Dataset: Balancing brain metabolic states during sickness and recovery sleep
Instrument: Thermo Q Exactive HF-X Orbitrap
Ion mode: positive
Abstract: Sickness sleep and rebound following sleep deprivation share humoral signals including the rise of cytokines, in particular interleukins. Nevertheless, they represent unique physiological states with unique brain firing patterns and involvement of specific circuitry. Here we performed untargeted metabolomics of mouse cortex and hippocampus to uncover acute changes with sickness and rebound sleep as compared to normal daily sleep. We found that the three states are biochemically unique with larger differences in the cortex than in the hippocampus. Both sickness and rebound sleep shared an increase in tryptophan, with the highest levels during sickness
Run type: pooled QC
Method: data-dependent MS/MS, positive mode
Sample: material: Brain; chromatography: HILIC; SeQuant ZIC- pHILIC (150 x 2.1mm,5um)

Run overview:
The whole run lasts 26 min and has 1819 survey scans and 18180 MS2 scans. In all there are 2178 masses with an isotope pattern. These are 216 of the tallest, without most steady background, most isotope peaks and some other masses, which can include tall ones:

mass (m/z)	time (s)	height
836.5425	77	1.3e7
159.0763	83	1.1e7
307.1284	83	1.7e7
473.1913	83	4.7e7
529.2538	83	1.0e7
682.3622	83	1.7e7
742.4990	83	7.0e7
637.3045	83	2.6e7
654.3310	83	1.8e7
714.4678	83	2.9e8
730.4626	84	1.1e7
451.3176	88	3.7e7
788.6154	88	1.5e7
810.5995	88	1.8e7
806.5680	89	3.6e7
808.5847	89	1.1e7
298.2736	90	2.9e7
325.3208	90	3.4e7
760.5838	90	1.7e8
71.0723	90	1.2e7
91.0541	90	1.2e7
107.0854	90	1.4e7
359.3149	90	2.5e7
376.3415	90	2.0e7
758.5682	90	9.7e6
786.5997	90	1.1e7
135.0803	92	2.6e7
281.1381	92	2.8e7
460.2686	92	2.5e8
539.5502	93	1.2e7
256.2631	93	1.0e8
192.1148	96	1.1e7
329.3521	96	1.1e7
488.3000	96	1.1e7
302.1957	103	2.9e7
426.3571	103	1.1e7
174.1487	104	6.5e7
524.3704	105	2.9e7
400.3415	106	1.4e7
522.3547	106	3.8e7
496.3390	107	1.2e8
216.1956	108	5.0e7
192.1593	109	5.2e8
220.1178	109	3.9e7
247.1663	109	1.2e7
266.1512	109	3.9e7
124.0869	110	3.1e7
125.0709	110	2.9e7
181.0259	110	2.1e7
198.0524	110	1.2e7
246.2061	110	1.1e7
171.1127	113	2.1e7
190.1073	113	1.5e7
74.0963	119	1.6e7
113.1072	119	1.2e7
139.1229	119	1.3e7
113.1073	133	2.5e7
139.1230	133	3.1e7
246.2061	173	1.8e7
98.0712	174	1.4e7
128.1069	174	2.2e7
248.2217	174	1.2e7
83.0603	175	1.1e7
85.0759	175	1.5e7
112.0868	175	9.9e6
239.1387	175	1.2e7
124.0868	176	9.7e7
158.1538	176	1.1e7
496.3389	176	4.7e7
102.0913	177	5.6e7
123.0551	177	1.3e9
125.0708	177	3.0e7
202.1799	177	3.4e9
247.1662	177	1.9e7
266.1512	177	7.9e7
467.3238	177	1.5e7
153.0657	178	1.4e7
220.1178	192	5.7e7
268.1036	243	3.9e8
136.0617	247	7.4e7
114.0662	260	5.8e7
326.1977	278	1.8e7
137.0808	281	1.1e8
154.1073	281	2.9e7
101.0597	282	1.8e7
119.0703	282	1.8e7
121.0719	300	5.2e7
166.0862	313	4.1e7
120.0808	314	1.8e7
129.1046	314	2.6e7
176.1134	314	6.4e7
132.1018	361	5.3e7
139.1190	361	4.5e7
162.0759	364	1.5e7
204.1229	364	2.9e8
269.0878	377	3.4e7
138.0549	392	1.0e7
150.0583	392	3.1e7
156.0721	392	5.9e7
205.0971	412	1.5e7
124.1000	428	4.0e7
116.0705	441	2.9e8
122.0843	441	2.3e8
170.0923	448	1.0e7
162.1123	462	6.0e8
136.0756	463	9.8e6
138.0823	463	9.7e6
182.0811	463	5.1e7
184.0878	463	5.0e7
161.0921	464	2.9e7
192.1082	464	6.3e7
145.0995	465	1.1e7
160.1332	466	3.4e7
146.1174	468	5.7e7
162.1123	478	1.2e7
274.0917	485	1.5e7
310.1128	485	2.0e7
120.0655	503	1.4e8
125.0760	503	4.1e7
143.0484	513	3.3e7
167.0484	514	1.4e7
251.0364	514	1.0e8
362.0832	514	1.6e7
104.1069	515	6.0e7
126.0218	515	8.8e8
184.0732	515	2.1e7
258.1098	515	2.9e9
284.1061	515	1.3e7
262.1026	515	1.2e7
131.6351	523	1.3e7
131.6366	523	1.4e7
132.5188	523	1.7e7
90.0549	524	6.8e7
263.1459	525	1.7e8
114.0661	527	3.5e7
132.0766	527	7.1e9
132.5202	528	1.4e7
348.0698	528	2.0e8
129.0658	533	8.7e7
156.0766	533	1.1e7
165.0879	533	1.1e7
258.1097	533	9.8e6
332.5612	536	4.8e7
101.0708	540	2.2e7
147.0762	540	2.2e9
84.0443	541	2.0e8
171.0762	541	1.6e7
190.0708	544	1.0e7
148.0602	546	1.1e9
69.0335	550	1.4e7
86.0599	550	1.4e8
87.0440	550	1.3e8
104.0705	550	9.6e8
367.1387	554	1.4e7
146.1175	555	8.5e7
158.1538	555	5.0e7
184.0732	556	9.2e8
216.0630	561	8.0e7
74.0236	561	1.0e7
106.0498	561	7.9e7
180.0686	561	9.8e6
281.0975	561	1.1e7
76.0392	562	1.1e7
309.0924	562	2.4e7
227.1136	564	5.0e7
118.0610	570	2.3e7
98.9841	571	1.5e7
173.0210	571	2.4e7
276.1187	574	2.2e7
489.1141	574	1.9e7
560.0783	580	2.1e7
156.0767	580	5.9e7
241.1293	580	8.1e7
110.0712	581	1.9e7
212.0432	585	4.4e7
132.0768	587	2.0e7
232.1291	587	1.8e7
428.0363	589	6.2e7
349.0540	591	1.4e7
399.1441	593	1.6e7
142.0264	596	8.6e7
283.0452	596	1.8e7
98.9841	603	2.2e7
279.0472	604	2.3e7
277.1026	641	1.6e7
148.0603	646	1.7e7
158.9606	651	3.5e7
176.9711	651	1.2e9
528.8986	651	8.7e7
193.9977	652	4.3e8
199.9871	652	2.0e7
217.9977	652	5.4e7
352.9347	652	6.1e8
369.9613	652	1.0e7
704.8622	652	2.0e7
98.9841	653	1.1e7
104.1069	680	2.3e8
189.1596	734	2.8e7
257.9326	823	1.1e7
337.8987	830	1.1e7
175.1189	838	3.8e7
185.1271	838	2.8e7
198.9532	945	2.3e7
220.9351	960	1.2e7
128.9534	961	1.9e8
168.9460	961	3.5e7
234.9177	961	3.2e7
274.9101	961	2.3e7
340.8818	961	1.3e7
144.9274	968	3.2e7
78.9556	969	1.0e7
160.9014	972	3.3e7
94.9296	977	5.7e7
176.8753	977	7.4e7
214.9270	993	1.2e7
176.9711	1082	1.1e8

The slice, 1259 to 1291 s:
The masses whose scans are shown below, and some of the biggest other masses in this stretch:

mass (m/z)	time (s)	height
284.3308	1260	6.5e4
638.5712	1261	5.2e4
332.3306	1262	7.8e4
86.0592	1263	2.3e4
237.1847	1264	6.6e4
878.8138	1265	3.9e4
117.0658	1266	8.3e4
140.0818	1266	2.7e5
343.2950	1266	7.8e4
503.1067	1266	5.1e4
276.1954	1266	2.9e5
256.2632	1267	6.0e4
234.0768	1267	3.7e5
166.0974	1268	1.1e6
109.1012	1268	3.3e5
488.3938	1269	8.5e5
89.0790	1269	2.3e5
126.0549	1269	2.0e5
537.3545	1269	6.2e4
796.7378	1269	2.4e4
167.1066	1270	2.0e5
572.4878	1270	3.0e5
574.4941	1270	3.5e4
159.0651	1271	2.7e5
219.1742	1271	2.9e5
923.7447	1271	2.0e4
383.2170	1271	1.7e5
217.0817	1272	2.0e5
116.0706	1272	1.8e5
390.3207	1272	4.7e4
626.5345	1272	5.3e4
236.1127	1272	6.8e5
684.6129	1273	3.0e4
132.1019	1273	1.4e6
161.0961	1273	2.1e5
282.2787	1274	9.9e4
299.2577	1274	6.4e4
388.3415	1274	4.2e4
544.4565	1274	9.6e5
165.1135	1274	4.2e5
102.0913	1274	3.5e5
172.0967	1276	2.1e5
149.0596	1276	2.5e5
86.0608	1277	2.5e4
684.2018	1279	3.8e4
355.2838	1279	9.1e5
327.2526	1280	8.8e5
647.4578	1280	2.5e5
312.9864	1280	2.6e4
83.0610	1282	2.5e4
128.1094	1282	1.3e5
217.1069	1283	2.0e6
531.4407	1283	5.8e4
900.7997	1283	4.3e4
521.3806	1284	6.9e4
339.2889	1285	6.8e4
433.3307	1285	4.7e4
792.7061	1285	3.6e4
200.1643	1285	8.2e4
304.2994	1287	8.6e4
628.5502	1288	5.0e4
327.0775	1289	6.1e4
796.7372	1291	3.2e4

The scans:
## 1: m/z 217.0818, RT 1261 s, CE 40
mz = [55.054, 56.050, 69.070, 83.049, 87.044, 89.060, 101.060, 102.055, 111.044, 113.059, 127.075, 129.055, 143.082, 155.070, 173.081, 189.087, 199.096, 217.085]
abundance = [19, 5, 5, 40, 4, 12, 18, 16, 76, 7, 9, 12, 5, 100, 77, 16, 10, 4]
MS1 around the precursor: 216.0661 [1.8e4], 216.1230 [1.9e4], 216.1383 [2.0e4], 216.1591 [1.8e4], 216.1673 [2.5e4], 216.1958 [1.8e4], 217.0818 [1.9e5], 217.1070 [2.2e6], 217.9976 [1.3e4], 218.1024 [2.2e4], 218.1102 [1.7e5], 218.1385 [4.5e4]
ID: Likely formula C8H12N2O5 ([M+H]+, ion C8H13N2O5+). Confidence 0.87. Likely class: Carboxylic acids and derivatives. The spectrum may be mixed.
Peaks:
m/z 55.054 C4H7+
m/z 56.050 C3H6N+
m/z 69.070 C5H9+
m/z 83.049 C5H7O+
m/z 87.044 C4H7O2+
m/z 89.060 C4H9O2+
m/z 101.060 C5H9O2+
m/z 102.055 C4H8NO2+
m/z 111.044 C6H7O2+
m/z 113.059 C6H9O2+
m/z 127.075 C7H11O2+ loss of CH2N2O3
m/z 129.055 C6H9O3+ loss of C2H4N2O2
m/z 143.082 C6H11N2O2+ loss of C2H2O3
m/z 189.087 C7H13N2O4+ loss of CO

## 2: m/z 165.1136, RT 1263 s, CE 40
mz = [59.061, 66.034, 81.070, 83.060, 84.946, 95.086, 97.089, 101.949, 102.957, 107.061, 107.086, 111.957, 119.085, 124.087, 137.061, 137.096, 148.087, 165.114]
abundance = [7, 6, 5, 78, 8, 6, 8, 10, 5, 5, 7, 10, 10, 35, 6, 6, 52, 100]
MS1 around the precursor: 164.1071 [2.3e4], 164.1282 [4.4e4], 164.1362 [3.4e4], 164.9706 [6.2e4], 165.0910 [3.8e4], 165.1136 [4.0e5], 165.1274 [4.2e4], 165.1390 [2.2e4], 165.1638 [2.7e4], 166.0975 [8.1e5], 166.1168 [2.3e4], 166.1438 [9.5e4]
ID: The ion is C8H13N4+. Confidence 1.00.
Peaks:
m/z 59.061 C2H7N2+
m/z 66.034 C4H4N+ loss of C4H9N3
m/z 81.070 C6H9+ loss of C2H4N4
m/z 83.060 C4H7N2+ loss of C4H6N2
m/z 107.061 C6H7N2+ loss of C2H6N2
m/z 124.087 C6H10N3+ loss of C2H3N
m/z 148.087 C8H10N3+ loss of NH3
m/z 165.114 precursor

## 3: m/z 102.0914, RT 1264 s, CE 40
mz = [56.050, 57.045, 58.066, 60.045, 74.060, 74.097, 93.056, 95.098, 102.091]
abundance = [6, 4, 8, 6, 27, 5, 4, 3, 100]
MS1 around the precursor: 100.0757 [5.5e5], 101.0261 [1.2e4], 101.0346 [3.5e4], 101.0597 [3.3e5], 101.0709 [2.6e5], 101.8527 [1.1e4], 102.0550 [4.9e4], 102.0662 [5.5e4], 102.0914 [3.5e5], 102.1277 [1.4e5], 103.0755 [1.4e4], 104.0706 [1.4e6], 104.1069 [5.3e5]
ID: The ion is C5H12NO+. Confidence 1.00. Likely class: Carboxylic acids and derivatives.
Peaks:
m/z 56.050 C3H6N+ loss of C2H6O
m/z 58.066 C3H8N+ loss of C2H4O
m/z 60.045 C2H6NO+ loss of C3H6
m/z 74.060 C3H8NO+ loss of C2H4
m/z 74.097 C4H12N+ loss of CO
m/z 102.091 precursor

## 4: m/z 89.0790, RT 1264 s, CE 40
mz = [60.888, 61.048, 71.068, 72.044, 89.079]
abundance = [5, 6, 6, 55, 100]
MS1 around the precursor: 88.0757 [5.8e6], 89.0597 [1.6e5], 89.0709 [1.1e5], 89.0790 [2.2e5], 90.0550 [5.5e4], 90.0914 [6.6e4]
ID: Likely formula C4H9NO ([M+H]+, ion C4H10NO+). The selected precursor is its M+1 isotope peak. Confidence 0.92. The spectrum may be mixed.

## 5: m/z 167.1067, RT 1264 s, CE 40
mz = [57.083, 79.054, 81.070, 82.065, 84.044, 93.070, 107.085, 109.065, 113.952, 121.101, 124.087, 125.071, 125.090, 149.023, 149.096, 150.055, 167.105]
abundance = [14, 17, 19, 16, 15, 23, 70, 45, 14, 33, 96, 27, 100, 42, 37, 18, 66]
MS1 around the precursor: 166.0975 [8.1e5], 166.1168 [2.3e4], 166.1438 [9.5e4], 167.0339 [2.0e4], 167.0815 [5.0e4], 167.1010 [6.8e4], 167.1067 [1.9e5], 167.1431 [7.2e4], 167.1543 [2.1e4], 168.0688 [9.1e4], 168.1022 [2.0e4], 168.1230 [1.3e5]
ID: Likely formula C10H14O2 ([M+H]+, ion C10H15O2+). The spectrum may be mixed.

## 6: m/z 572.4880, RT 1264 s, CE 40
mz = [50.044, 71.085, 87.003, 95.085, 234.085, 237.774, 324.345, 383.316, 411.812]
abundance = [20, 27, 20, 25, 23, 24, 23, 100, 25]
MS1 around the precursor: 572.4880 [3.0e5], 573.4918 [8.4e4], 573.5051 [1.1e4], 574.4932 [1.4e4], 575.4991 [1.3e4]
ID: [M+NH4]+ of TG 30:0, C33H62O6 (rule-based lipid annotation).
Peaks:
m/z 71.085 C5H11+
m/z 95.085 C7H11+
m/z 383.316 C23H43O4+

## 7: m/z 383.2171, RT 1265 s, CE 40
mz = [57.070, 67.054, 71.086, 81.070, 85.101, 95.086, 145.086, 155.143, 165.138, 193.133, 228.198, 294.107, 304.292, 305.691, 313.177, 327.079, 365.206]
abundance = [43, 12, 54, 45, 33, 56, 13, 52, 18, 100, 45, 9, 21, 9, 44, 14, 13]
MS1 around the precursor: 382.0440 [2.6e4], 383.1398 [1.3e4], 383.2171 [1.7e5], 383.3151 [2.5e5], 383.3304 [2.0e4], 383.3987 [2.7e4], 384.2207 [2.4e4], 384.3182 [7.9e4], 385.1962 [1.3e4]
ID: Tentative formulas, best first: C19H31N2O6+ 0.94. Top candidate: [M+H]+ of C19H30N2O6. If C19H31N2O6+: fragments: 365.206 C19H29N2O5+, 313.177 C15H25N2O5+, 193.133 C11H17N2O+, 165.138 C10H17N2+, 155.143 C10H19O+, 145.086 C7H13O3+, 95.086 C7H11+, 85.101 C6H13+, 81.070 C6H9+, 71.086 C5H11+, 67.054 C5H7+, 57.070 C4H9+. The spectrum may be mixed.

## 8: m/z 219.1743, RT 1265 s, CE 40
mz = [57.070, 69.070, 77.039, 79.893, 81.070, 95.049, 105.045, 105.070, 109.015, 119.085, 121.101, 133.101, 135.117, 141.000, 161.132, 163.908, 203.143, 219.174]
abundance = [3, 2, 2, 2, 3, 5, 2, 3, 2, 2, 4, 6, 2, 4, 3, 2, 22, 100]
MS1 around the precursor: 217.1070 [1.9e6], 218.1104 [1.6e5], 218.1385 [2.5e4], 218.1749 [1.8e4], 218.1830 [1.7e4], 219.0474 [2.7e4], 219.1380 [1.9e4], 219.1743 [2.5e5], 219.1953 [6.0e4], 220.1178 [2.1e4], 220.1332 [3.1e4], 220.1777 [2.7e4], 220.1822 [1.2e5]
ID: The ion is C15H23O+. Confidence 1.00.
Possible structures (probability):
0.19 3,5-Di-tert-butyl-4-hydroxybenzyl alcohol, CC(C)(C)c1cc(CO)cc(C(C)(C)C)c1O as [M+H-H2O]+
0.04 Muurolladie-3-One, CC1=CC2C(CC1=O)C(C)=CCC2C(C)C as [M+H]+
0.77 other
Peaks:
m/z 57.070 C4H9+
m/z 69.070 C5H9+
m/z 77.039 C6H5+
m/z 81.070 C6H9+
m/z 95.049 C6H7O+
m/z 105.070 C8H9+
m/z 119.085 C9H11+
m/z 121.101 C9H13+ loss of C6H10O
m/z 133.101 C10H13+ loss of C5H10O
m/z 135.117 C10H15+ loss of C5H8O
m/z 161.132 C12H17+ loss of C3H6O
m/z 203.143 C14H19O+ loss of CH4
m/z 219.174 precursor

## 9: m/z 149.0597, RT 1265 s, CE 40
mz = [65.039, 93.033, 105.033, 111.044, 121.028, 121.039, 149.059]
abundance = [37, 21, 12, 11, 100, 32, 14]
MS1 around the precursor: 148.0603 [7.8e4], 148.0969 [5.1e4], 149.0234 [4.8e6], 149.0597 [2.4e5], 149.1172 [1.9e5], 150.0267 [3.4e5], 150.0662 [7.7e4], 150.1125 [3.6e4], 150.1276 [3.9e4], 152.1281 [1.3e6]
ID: The ion is C9H9O2+. Confidence 1.00.
Possible structures for C9H10O3 [M+H-H2O]+ (probability):
0.20 Ethyl salicylate, CCOC(=O)c1ccccc1O
0.03 2-Ethoxybenzoic acid, CCOc1ccccc1C(=O)O
0.77 other
Peaks:
m/z 65.039 C5H5+ loss of C4H4O2
m/z 93.033 C6H5O+ loss of C3H4O
m/z 105.033 C7H5O+ loss of C2H4O
m/z 111.044 C6H7O2+ loss of C3H2
m/z 121.028 C7H5O2+ loss of C2H4
m/z 149.059 precursor

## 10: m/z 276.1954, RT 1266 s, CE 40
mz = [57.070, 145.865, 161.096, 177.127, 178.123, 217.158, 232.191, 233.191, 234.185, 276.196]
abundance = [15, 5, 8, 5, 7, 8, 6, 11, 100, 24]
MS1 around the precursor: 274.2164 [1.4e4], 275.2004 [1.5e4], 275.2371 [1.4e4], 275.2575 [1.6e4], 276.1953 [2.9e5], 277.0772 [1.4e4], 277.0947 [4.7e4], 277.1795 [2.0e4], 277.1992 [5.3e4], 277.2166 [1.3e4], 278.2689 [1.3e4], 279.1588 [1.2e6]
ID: The ion is C17H26NO2+. Confidence 0.93.
Possible structures for C17H25NO2 [M+H]+ (probability):
0.10 CC(C)(C)c1cc(C2CC(=O)N2)cc(C(C)(C)C)c1O (in silico)
0.03 3-(3,5-ditert-butyl-2-hydroxyphenyl)prop-2-enamide, CC(C)(C)c1cc(C=CC(N)=O)c(O)c(C(C)(C)C)c1
0.87 other
Peaks:
m/z 57.070 C4H9+
m/z 161.096 C11H13O+
m/z 177.127 C12H17O+ loss of C5H9NO
m/z 178.123 C11H16NO+ loss of C6H10O
m/z 217.158 C15H21O+ loss of C2H5NO
m/z 234.185 C15H24NO+ loss of C2H2O
m/z 276.196 precursor

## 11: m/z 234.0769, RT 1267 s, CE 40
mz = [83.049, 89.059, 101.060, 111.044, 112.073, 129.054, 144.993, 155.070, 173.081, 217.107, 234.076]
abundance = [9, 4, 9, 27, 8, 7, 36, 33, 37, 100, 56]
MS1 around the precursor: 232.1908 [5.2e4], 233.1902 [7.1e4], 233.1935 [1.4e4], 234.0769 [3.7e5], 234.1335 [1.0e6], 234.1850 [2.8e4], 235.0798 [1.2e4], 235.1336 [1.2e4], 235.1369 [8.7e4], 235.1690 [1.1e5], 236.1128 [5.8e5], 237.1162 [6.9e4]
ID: Tentative composition C7H17NNaO4S+. The spectrum may be mixed.

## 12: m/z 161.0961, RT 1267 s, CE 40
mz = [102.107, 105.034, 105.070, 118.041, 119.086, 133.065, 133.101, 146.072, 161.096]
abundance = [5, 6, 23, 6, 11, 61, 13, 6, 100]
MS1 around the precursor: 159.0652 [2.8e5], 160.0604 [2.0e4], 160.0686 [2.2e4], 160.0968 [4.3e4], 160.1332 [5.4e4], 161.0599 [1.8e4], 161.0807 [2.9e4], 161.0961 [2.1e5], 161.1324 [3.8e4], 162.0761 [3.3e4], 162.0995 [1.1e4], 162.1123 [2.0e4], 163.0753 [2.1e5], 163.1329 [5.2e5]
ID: The ion is C11H13O+. May be an in-source fragment. Confidence 1.00.
Peaks:
m/z 105.034 C7H5O+ loss of C4H8
m/z 105.070 C8H9+ loss of C3H4O
m/z 119.086 C9H11+ loss of C2H2O
m/z 133.065 C9H9O+ loss of C2H4
m/z 133.101 C10H13+ loss of CO
m/z 161.096 precursor

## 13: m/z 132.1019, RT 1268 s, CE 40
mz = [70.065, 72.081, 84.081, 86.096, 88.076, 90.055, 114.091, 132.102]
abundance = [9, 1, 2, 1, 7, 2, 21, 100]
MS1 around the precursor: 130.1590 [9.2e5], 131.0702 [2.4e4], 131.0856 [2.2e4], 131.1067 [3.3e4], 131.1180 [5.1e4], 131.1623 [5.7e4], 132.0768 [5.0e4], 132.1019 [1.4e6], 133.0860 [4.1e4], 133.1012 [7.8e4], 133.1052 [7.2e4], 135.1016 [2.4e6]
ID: Formula C6H13NO2, ion [M+H]+. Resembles 4-(2-Hydroxyethyl)morpholine (C1COCCN1CCO) but not peak for peak; possibly an isomer.
Peaks:
m/z 70.065 C4H8N+ loss of C2H6O2
m/z 84.081 C5H10N+ loss of CH4O2
m/z 86.096 C5H12N+ loss of CH2O2
m/z 88.076 C4H10NO+ loss of C2H4O
m/z 114.091 C6H12NO+ loss of H2O
m/z 132.102 precursor

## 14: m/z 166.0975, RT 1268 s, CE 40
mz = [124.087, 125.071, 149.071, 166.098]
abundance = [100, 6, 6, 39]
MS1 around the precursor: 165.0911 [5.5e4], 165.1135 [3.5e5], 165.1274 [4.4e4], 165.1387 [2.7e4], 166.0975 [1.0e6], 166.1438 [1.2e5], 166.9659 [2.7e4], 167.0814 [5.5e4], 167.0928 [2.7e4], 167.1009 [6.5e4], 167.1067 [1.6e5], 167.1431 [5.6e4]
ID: The ion is C8H12N3O+. Confidence 0.99.
Peaks:
m/z 124.087 C6H10N3+ loss of C2H2O
m/z 125.071 C6H9N2O+ loss of C2H3N
m/z 149.071 C8H9N2O+ loss of NH3
m/z 166.098 precursor

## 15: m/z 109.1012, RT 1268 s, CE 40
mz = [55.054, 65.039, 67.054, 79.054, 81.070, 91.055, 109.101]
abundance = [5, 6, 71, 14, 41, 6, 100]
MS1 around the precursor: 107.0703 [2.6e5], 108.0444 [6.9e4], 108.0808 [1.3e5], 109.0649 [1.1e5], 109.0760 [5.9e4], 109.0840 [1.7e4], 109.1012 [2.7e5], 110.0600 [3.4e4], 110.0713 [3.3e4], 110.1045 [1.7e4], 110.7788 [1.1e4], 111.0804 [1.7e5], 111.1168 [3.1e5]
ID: The ion is C8H13+. Confidence 1.00.
Peaks:
m/z 55.054 C4H7+ loss of C4H6
m/z 65.039 C5H5+ loss of C3H8
m/z 67.054 C5H7+ loss of C3H6
m/z 79.054 C6H7+ loss of C2H6
m/z 81.070 C6H9+ loss of C2H4
m/z 109.101 precursor

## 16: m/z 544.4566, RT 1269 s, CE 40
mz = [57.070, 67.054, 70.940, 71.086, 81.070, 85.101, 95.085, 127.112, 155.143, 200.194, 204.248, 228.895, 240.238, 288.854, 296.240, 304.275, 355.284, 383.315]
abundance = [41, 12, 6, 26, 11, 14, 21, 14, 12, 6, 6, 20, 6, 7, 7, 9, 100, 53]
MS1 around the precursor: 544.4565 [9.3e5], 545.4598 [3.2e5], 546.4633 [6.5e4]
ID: Likely formula C31H58O6 ([M+NH4]+, ion C31H62NO6+). Confidence 0.97. Likely class: Glycerolipids.
Peaks:
m/z 57.070 C4H9+
m/z 67.054 C5H7+
m/z 71.086 C5H11+
m/z 81.070 C6H9+
m/z 85.101 C6H13+
m/z 95.085 C7H11+
m/z 127.112 C8H15O+
m/z 155.143 C10H19O+
m/z 355.284 C21H39O4+
m/z 383.315 C23H43O4+

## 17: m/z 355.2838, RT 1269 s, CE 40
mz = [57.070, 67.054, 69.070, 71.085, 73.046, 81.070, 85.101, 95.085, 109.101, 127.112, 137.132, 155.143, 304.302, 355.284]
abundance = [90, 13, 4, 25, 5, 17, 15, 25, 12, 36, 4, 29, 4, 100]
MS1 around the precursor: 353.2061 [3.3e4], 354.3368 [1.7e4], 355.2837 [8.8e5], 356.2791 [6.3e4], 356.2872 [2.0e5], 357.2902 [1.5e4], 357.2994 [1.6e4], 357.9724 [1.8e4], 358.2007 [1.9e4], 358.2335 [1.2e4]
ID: The ion is C21H39O4+. May be an in-source fragment. Confidence 0.98.
Peaks:
m/z 57.070 C4H9+
m/z 67.054 C5H7+
m/z 69.070 C5H9+
m/z 71.085 C5H11+
m/z 81.070 C6H9+
m/z 85.101 C6H13+
m/z 95.085 C7H11+
m/z 109.101 C8H13+
m/z 127.112 C8H15O+
m/z 137.132 C10H17+
m/z 155.143 C10H19O+
m/z 355.284 precursor

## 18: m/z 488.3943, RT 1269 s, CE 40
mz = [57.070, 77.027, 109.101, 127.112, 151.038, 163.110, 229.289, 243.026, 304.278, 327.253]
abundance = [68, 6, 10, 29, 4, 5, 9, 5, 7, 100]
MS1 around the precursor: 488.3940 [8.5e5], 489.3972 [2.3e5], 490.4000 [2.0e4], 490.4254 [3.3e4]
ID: Tentative composition C27H54NO6+.
Peaks:
m/z 57.070 C4H9+
m/z 109.101 C8H13+
m/z 127.112 C8H15O+
m/z 151.038 C8H7O3+
m/z 327.253 C19H35O4+

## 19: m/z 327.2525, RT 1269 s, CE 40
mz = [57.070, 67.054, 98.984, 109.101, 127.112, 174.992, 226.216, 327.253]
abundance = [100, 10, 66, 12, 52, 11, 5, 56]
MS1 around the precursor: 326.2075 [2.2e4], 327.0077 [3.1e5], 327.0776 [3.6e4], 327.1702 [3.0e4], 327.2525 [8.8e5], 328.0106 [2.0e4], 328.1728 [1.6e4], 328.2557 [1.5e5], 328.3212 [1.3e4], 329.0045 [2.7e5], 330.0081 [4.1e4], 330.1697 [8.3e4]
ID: The ion is C19H35O4+. May be an in-source fragment. Confidence 0.98.
Peaks:
m/z 57.070 C4H9+
m/z 67.054 C5H7+
m/z 109.101 C8H13+
m/z 127.112 C8H15O+
m/z 327.253 precursor

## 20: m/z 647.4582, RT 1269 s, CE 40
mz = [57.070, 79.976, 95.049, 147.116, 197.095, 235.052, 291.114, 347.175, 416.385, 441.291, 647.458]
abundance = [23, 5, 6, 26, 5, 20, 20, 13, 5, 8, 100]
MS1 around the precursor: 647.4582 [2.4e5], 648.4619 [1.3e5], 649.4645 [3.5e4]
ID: Likely formula C42H63O3P ([M+H]+, ion C42H64O3P+). Confidence 0.94. Likely class: Benzene and substituted derivatives.
Peaks:
m/z 57.070 C4H9+
m/z 147.116 C11H15+
m/z 235.052 C12H12O3P+
m/z 291.114 C16H20O3P+
m/z 347.175 C20H28O3P+
m/z 647.458 precursor

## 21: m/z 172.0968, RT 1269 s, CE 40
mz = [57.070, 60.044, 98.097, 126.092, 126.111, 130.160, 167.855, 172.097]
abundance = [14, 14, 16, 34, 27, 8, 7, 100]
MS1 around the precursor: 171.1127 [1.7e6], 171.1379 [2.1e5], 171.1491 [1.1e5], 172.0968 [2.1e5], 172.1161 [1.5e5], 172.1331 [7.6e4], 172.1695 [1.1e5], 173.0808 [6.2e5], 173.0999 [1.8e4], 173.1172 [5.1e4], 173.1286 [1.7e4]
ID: The ion is C8H14NO3+. Confidence 0.99.
Peaks:
m/z 57.070 C4H9+
m/z 60.044 C2H6NO+
m/z 98.097 C6H12N+ loss of C2H2O3
m/z 126.092 C7H12NO+ loss of CH2O2
m/z 172.097 precursor

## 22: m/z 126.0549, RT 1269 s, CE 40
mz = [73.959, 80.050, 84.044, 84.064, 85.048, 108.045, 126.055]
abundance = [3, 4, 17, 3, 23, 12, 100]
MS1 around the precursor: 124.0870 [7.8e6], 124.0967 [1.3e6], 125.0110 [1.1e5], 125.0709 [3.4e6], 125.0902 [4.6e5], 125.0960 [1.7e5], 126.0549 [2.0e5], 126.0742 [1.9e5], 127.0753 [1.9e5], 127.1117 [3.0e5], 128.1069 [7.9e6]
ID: Likely formula C6H7NO2 ([M+H]+, ion C6H8NO2+). Confidence 0.94. The spectrum may be mixed.
Possible structures for C6H7NO2 [M+H]+ (probability):
0.06 1-(3-hydroxy-1H-pyrrol-2-yl)ethanone, CC(=O)c1[nH]ccc1O
0.05 1-(5-hydroxy-1H-pyrrol-2-yl)ethanone, CC(=O)c1ccc(O)[nH]1
0.03 CC(=O)c1cc[nH]c1O (in silico)
0.86 other
Peaks:
m/z 80.050 C5H6N+ loss of CH2O2
m/z 84.044 C4H6NO+ loss of C2H2O
m/z 108.045 C6H6NO+ loss of H2O
m/z 126.055 precursor

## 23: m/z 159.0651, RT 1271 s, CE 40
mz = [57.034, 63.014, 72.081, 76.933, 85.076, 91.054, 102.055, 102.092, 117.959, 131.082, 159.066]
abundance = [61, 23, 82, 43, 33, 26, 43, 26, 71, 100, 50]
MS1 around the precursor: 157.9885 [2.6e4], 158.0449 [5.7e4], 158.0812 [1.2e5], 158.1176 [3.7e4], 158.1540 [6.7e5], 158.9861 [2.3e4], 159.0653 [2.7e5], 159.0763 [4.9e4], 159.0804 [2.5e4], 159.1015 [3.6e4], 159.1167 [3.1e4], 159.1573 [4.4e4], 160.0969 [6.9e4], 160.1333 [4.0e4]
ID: Tentative composition C7H11O4+.

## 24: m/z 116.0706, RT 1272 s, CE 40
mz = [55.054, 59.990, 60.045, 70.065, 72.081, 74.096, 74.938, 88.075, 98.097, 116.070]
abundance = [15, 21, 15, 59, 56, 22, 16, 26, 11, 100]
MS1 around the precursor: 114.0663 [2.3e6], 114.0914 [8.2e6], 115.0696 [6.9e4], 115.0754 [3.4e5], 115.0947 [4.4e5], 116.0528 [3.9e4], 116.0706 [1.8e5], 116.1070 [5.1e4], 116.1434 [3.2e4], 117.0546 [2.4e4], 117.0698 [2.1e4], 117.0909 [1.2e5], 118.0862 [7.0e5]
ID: Tentative composition C5H10NO2+. The call may need more than this one scan. Confidence 0.84.
Possible structures for C5H9NO2 [M+H]+ (probability):
0.50 Proline, O=C(O)C1CCCN1
0.50 other
Peaks:
m/z 55.054 C4H7+ loss of CH3NO2
m/z 60.045 C2H6NO+ loss of C3H4O
m/z 70.065 C4H8N+ loss of CH2O2
m/z 72.081 C4H10N+ loss of CO2
m/z 88.075 C4H10NO+ loss of CO
m/z 116.070 precursor

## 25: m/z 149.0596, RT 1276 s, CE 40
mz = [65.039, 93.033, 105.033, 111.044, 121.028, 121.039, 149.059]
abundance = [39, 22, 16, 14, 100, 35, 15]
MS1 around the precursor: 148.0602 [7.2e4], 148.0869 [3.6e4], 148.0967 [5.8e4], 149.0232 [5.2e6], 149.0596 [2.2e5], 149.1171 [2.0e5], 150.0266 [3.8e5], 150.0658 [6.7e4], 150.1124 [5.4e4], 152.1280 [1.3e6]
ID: Precursor loses C2H4 to 121.028. Fragments with one fitting formula: 93.033 C6H5O+, 65.039 C5H5+. The spectrum may be mixed.

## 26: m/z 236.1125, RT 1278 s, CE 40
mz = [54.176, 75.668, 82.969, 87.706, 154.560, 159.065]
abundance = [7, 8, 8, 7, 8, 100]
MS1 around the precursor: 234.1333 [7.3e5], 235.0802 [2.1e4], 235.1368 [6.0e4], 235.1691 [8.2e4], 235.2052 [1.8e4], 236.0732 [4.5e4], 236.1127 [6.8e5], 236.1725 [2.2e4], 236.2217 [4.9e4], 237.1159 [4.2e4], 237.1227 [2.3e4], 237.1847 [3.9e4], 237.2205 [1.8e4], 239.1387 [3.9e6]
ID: The ion is C9H18NO6+. This scan alone may not settle the call. Confidence 0.96.
Possible structures for C9H14O6 [M+NH4]+ (probability):
0.43 triacetin, CC(=O)OCC(COC(C)=O)OC(C)=O
0.03 dimethyl 3-acetyloxypentanedioate, COC(=O)CC(CC(=O)OC)OC(C)=O
0.54 other
Peaks:
m/z 159.065 C7H11O4+ loss of C2H7NO2

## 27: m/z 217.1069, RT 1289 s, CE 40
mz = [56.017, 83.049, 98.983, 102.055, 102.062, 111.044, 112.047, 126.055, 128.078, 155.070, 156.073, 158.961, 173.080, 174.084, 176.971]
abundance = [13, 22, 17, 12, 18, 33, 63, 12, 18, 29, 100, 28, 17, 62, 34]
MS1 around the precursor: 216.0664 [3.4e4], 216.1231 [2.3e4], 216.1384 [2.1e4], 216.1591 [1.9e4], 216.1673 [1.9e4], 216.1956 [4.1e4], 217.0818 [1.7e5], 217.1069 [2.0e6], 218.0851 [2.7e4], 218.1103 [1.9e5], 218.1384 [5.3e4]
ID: The ion is C10H17O5+. This ion alone may not settle the call. Much of the strong signal is not assigned to this ion.

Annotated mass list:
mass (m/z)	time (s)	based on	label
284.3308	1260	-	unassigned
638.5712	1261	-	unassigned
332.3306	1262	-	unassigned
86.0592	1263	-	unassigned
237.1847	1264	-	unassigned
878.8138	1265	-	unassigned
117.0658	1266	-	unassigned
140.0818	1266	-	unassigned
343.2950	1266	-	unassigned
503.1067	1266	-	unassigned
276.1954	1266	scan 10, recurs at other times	C17H26NO2+ (perhaps background, or a peak's tail)
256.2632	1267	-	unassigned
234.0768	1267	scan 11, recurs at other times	tentatively C7H17NNaO4S+ (the spectrum may be mixed) (perhaps background, or a peak's tail)
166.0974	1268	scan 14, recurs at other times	C8H12N3O+ (perhaps background, or a peak's tail)
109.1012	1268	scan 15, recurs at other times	C8H13+ (perhaps background, or a peak's tail)
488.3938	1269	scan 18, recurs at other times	tentatively C27H54NO6+ (perhaps background, or a peak's tail)
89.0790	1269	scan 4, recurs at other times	perhaps an isotope peak of C4H10NO+ (perhaps background, or a peak's tail)
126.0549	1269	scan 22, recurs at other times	probably C6H7NO2 [M+H]+ (the spectrum may be mixed) (perhaps background, or a peak's tail)
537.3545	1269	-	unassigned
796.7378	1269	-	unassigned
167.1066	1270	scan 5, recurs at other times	probably C10H14O2 [M+H]+ (the spectrum may be mixed) (perhaps background, or a peak's tail)
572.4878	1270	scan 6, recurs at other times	TG 30:0, C33H62O6 [M+NH4]+ (perhaps background, or a peak's tail)
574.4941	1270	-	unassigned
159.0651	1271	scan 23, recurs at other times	tentatively C7H11O4+ (perhaps background, or a peak's tail)
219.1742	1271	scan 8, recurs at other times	C15H23O+ (perhaps background, or a peak's tail)
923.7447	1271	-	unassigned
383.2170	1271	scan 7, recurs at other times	unassigned (perhaps background, or a peak's tail)
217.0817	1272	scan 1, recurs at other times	probably C8H12N2O5 [M+H]+ (the spectrum may be mixed) (perhaps background, or a peak's tail)
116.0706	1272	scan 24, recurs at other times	tentatively C5H10NO2+ (perhaps background, or a peak's tail)
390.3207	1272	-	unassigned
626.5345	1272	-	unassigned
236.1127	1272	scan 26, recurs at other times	probably C9H18NO6+ (perhaps background, or a peak's tail)
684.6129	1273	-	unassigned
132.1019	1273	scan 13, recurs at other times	tentatively 4-(2-Hydroxyethyl)morpholine or an isomer, C6H13NO2 [M+H]+, usually a lab contaminant (perhaps background, or a peak's tail)
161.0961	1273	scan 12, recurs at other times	C11H13O+ (perhaps background, or a peak's tail)
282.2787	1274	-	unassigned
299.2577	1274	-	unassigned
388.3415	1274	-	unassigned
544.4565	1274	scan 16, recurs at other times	probably C31H58O6 [M+NH4]+ (perhaps background, or a peak's tail)
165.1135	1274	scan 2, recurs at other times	C8H13N4+ (perhaps background, or a peak's tail)
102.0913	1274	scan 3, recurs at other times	C5H12NO+ (perhaps background, or a peak's tail)
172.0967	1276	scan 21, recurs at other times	C8H14NO3+ (perhaps background, or a peak's tail)
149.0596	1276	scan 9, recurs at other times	C9H9O2+ (perhaps background, or a peak's tail)
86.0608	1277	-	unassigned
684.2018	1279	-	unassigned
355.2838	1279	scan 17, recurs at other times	C21H39O4+ (perhaps background, or a peak's tail)
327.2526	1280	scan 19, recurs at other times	probably C19H35O4+ (perhaps background, or a peak's tail)
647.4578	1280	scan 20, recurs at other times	probably C42H63O3P [M+H]+ (perhaps background, or a peak's tail)
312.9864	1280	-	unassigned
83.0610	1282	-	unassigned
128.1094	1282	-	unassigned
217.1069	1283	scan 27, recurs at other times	probably C10H17O5+ (the spectrum may be mixed) (perhaps background, or a peak's tail)
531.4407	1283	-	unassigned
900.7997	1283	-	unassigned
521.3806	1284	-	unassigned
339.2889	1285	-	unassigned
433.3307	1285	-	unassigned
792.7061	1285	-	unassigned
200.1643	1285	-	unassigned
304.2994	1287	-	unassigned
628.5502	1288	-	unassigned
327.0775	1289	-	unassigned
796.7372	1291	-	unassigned